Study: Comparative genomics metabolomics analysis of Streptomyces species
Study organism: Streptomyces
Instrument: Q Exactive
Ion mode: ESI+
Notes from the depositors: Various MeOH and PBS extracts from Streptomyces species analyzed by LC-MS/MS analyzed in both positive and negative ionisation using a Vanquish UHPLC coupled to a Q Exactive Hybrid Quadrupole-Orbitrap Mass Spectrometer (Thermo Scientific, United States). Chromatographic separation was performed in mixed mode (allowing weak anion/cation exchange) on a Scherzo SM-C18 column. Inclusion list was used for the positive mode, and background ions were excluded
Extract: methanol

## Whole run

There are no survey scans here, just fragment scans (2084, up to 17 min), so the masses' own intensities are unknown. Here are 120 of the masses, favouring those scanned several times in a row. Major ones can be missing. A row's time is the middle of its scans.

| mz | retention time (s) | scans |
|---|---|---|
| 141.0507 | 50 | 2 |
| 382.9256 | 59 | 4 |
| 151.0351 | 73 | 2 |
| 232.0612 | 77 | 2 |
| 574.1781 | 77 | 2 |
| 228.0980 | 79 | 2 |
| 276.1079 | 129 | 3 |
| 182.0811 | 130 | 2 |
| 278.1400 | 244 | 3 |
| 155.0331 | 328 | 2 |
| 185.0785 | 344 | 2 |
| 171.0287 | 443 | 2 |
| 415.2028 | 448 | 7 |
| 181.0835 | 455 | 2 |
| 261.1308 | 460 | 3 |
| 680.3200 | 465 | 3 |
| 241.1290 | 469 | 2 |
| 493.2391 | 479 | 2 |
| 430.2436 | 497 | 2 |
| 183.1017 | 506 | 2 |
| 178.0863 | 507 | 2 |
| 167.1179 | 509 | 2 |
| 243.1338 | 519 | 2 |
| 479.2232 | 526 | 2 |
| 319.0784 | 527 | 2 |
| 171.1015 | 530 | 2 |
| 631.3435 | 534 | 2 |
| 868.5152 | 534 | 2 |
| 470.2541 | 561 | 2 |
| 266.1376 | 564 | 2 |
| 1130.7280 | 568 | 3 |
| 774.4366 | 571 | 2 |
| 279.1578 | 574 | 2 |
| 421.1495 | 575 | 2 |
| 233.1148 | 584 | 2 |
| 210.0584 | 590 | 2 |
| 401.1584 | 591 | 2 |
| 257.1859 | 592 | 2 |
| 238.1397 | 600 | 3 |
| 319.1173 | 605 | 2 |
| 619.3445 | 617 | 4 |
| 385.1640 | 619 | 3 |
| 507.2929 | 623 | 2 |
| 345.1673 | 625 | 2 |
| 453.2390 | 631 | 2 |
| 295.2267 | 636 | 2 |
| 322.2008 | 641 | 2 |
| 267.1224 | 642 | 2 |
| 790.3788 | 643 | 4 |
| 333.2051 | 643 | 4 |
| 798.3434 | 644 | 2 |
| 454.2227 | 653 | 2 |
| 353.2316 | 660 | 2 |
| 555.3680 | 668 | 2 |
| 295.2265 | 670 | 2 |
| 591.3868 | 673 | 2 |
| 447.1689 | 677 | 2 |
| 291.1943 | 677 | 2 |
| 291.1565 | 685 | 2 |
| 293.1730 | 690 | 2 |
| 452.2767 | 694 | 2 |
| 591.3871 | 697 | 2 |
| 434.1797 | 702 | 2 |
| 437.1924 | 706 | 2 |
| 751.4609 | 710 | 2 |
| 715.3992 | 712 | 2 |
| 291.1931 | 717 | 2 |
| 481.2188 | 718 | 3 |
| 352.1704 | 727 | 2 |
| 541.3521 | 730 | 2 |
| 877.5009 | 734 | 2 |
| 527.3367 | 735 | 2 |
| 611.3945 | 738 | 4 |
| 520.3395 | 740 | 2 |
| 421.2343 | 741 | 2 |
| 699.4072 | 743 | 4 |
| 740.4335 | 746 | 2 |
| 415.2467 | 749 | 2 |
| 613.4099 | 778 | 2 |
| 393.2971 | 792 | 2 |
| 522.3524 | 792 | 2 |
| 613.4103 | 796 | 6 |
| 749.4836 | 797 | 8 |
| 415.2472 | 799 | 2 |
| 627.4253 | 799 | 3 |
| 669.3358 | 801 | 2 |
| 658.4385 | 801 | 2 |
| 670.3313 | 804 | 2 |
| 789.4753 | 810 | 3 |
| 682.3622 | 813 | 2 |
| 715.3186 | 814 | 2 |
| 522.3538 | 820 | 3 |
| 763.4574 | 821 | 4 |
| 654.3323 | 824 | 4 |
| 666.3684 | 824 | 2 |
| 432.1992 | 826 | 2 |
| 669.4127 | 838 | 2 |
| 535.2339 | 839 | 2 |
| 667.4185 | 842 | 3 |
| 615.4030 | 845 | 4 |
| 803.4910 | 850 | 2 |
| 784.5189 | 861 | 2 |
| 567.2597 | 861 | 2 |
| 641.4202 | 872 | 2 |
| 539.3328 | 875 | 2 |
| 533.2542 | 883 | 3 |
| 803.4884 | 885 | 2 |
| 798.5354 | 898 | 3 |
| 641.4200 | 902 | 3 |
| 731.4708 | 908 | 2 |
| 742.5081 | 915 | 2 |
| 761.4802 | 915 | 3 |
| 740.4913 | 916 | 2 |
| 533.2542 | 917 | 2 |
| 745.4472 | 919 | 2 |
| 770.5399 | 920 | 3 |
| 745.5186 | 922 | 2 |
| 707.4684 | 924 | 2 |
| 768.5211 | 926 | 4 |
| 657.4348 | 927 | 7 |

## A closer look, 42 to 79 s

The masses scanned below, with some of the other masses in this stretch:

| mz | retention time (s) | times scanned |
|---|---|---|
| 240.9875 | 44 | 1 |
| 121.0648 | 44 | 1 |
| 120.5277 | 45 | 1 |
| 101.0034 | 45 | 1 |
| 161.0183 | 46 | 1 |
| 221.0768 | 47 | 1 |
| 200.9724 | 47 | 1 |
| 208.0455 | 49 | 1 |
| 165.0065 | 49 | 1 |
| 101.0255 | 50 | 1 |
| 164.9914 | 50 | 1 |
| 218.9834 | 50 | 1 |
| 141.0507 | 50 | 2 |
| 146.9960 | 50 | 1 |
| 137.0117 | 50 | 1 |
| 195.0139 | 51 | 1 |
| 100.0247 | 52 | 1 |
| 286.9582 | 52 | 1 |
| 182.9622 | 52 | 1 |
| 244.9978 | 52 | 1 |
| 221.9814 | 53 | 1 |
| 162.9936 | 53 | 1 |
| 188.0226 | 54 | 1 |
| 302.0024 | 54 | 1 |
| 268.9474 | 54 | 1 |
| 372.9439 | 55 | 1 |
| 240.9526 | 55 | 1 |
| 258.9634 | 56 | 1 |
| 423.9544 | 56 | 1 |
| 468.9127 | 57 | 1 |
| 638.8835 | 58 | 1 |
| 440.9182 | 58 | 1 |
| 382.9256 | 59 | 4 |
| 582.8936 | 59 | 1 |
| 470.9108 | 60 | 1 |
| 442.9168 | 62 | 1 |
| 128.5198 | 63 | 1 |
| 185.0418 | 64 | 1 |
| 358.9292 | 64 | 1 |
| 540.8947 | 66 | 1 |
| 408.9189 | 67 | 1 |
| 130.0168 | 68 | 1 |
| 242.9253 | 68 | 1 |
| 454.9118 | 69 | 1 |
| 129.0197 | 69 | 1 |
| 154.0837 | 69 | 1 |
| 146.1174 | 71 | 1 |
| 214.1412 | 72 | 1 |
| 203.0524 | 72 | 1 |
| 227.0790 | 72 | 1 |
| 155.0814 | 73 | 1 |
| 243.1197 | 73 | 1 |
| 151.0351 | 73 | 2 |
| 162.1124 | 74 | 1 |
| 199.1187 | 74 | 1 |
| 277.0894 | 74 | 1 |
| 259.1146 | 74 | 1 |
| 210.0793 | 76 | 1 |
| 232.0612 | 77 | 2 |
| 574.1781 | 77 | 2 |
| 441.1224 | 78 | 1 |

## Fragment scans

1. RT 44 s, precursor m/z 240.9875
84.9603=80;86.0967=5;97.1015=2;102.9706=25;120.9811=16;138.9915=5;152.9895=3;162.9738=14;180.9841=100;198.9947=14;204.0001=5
Reads as inorganic or metal-containing ion. Estimated probability 0.80.

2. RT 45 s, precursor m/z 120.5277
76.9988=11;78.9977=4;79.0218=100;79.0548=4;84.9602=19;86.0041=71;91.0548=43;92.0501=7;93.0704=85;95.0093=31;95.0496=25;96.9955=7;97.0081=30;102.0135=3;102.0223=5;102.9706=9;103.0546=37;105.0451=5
Formula: undetermined. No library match.

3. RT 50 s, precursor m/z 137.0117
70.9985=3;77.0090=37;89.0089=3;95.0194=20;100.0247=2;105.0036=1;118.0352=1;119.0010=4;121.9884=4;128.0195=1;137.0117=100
Probably not a sample metabolite as such: magnesium adduct ion, MgC2H9O3S+. Estimated probability 0.73.

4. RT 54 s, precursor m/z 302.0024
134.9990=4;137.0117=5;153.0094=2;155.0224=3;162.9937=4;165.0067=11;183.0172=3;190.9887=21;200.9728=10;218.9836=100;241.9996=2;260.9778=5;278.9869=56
Reads as metal adduct ion. Estimated probability 0.54.

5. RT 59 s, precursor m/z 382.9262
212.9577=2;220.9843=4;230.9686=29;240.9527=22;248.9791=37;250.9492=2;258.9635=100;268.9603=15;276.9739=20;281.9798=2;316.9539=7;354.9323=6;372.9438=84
Reads as inorganic or metal-containing ion. Estimated probability 0.80.

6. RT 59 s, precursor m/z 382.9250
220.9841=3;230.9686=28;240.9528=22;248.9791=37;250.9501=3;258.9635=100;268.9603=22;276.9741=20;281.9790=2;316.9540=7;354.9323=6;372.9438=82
Reads as inorganic or metal-containing ion. Estimated probability 0.80.

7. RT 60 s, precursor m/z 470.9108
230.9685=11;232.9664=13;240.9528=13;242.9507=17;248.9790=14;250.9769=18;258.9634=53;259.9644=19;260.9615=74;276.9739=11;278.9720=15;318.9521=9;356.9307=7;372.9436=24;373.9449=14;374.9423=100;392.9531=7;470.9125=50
Reads as inorganic or metal-containing ion. Estimated probability 0.80.

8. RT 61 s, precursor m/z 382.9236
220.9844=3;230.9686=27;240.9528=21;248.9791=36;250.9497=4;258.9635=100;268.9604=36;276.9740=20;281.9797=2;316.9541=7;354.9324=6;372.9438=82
Reads as inorganic or metal-containing ion. Estimated probability 0.80.

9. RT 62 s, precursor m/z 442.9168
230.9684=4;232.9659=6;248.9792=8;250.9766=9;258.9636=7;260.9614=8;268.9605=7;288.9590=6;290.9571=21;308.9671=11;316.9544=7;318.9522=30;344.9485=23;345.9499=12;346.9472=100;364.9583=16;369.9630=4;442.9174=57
Reads as inorganic or metal-containing ion. Estimated probability 0.80.

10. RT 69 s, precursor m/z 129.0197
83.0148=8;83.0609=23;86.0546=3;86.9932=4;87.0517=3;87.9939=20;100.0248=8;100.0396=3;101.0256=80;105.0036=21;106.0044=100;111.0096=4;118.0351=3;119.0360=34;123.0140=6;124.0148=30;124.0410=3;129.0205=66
Neutral losses: CO to 101.0256. Formula: undetermined. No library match.

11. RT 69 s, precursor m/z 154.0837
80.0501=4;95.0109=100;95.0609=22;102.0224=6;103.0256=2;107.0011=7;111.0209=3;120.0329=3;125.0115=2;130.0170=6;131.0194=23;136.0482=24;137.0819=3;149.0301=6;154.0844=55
[M+Na]+ of C6H13NO2; a weak lead is Leucine, CC(C)CC(N)C(=O)O or something close to it. Estimated probability 0.63. Class: Carboxylic acids and derivatives. Another ion of the same compound would help confirm this.
Annotated peaks: 80.0501 = C5H6N+; 95.0109 = C3H4NaO2+ (loss of C3H9N); 154.0844 = C6H13NNaO2+ precursor

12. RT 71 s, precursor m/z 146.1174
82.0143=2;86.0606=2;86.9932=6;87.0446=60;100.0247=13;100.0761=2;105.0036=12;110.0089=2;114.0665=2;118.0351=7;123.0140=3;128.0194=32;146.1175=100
The ion is C7H16NO2+.

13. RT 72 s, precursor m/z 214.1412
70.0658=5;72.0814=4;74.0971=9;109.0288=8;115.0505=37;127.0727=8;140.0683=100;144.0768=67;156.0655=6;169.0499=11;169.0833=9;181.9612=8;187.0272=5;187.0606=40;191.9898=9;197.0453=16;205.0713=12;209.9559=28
Low-mass fragments fit 144.0768 C5H10N3O2+, 74.0971 C4H12N+. Formula: undetermined. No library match.

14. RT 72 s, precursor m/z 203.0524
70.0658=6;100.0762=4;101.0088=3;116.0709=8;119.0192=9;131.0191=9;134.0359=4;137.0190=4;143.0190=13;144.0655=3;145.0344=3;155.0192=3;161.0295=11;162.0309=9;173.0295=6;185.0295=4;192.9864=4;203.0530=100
Formula: undetermined. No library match.

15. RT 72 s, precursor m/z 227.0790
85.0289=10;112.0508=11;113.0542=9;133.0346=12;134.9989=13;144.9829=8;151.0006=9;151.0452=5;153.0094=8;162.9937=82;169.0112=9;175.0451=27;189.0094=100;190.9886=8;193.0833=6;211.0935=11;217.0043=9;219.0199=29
Low-mass fragments fit 112.0508 C4H6N3O+, 85.0289 C4H5O2+. Formula: undetermined. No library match.

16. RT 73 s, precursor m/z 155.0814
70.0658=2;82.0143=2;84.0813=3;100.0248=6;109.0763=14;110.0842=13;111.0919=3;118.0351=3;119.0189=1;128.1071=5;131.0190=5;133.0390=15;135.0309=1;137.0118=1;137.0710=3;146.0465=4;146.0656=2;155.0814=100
C7H11N2O2+; most likely C7H10N2O2 as [M+H]+. No structure assigned.

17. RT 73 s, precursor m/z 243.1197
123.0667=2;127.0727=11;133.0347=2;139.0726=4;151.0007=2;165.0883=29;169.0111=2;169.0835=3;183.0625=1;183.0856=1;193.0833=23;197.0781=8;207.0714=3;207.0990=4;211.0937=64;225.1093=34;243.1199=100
Neutral losses: H2O to 225.1093, CH4O to 211.0937, C2H6O to 197.0781. Formula: undetermined. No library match.

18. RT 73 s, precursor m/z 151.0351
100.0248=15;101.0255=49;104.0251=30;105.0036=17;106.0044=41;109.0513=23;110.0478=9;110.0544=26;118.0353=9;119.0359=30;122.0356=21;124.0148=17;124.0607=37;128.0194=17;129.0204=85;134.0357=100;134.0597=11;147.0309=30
Formula: undetermined. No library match.

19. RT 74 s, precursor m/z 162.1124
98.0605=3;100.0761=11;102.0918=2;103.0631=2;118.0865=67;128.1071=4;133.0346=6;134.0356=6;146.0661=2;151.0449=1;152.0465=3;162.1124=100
C7H16NO3+; most likely C7H16NO3 as [M]+. No structure assigned. Estimated probability 0.76.
Annotated peaks: 98.0605 = C5H8NO+; 100.0761 = C5H10NO+ (loss of C2H6O2); 118.0865 = C5H12NO2+ (loss of C2H4O); 162.1124 = C7H16NO3+ precursor
Possible structures for C7H16NO3 [M]+ (probability): C[N+](C)(C)CC(=O)OCCO (in silico), p=0.17; none of these, p=0.83

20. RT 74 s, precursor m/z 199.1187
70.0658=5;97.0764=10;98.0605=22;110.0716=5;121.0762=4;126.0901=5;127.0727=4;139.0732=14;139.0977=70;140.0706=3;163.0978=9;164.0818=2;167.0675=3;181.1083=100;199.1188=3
C8H15N4O2+; most likely C8H14N4O2 as [M+H]+. No structure assigned. Estimated probability 0.88.
Annotated peaks: 70.0658 = C4H8N+ (loss of C4H7N3O2); 97.0764 = C5H9N2+ (loss of C3H6N2O2); 98.0605 = C5H8NO+ (loss of C3H7N3O); 110.0716 = C5H8N3+ (loss of C3H7NO2); 139.0977 = C6H11N4+ (loss of C2H4O2); 163.0978 = C8H11N4+ (loss of 2 H2O); 181.1083 = C8H13N4O+ (loss of H2O); 199.1188 = C8H15N4O2+ precursor

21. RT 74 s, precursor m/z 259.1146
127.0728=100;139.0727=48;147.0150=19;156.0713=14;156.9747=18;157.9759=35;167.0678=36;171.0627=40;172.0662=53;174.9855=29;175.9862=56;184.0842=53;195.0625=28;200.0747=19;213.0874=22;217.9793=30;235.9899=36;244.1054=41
Neutral losses: C2H5NO2 to 184.0842, C5H8O4 to 127.0728. Formula: undetermined. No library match.

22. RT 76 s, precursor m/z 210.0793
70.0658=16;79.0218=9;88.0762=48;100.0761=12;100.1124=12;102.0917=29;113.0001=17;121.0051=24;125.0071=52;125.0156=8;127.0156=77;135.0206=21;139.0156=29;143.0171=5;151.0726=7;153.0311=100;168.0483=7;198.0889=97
Best ion formula, uncertain: C7H16NO4S+. This scan alone may not settle the call. Some main peaks are unassigned, so the spectrum may be mixed.

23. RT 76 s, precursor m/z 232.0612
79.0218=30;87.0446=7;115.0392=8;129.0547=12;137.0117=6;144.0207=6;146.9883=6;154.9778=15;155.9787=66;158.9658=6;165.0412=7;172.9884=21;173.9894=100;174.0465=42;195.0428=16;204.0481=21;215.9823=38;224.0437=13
The ion is C7H15NNaO4S+. This scan alone may not settle the call. Some main peaks are unassigned, so the spectrum may be mixed.

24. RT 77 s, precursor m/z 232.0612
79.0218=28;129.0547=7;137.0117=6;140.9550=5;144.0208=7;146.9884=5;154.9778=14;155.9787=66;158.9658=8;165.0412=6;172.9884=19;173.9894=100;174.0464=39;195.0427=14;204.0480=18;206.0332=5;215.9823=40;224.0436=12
The ion is C7H15NNaO4S+. This scan alone may not settle the call. Some main peaks are unassigned, so the spectrum may be mixed.

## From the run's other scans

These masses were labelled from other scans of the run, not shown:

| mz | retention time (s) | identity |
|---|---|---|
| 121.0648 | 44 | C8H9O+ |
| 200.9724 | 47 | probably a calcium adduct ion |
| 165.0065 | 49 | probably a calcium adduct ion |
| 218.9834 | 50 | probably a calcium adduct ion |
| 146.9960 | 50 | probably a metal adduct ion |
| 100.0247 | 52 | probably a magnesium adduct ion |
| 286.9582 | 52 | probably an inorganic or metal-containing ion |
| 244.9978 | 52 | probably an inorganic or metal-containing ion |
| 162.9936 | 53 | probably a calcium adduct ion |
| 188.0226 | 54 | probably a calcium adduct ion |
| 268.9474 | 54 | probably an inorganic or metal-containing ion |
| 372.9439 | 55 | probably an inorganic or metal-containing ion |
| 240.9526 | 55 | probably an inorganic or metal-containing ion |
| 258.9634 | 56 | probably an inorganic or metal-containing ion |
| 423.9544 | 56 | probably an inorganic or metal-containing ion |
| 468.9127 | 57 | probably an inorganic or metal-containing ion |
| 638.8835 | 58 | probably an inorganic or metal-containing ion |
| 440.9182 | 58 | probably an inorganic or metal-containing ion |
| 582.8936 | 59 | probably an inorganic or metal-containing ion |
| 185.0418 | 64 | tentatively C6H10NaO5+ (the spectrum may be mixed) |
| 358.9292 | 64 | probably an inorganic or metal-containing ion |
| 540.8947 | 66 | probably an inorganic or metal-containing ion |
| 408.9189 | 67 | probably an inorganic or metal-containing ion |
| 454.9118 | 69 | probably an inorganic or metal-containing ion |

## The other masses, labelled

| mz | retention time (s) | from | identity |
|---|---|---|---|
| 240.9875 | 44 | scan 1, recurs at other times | probably an inorganic or metal-containing ion (perhaps background, or a peak's tail) |
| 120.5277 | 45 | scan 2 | not assigned |
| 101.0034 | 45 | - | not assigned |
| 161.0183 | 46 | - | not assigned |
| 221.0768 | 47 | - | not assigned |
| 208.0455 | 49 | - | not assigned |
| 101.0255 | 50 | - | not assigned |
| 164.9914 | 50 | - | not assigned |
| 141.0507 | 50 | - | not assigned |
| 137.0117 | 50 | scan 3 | probably a magnesium adduct ion |
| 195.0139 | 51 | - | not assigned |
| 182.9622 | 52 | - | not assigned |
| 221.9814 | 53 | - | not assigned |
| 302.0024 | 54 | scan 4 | probably a metal adduct ion |
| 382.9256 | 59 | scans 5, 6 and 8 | probably an inorganic or metal-containing ion |
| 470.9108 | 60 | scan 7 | probably an inorganic or metal-containing ion |
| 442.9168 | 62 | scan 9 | probably an inorganic or metal-containing ion |
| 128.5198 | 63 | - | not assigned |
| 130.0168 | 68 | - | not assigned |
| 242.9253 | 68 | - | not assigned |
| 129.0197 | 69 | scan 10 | not assigned |
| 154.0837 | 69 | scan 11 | tentatively Leucine or an isomer, C6H13NO2 [M+Na]+ |
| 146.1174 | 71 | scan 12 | probably C7H16NO2+ |
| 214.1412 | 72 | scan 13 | not assigned |
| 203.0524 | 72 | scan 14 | not assigned |
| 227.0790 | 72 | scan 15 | not assigned |
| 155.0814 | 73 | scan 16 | probably C7H10N2O2 [M+H]+ |
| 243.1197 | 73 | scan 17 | not assigned |
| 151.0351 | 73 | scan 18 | not assigned |
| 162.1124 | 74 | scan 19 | probably C7H16NO3 [M]+ |
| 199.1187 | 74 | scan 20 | probably C8H14N4O2 [M+H]+ |
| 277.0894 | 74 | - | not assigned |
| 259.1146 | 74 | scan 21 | not assigned |
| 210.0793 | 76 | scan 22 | tentatively C7H16NO4S+ (the spectrum may be mixed) |
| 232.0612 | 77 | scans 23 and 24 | probably C7H15NNaO4S+ (the spectrum may be mixed) |
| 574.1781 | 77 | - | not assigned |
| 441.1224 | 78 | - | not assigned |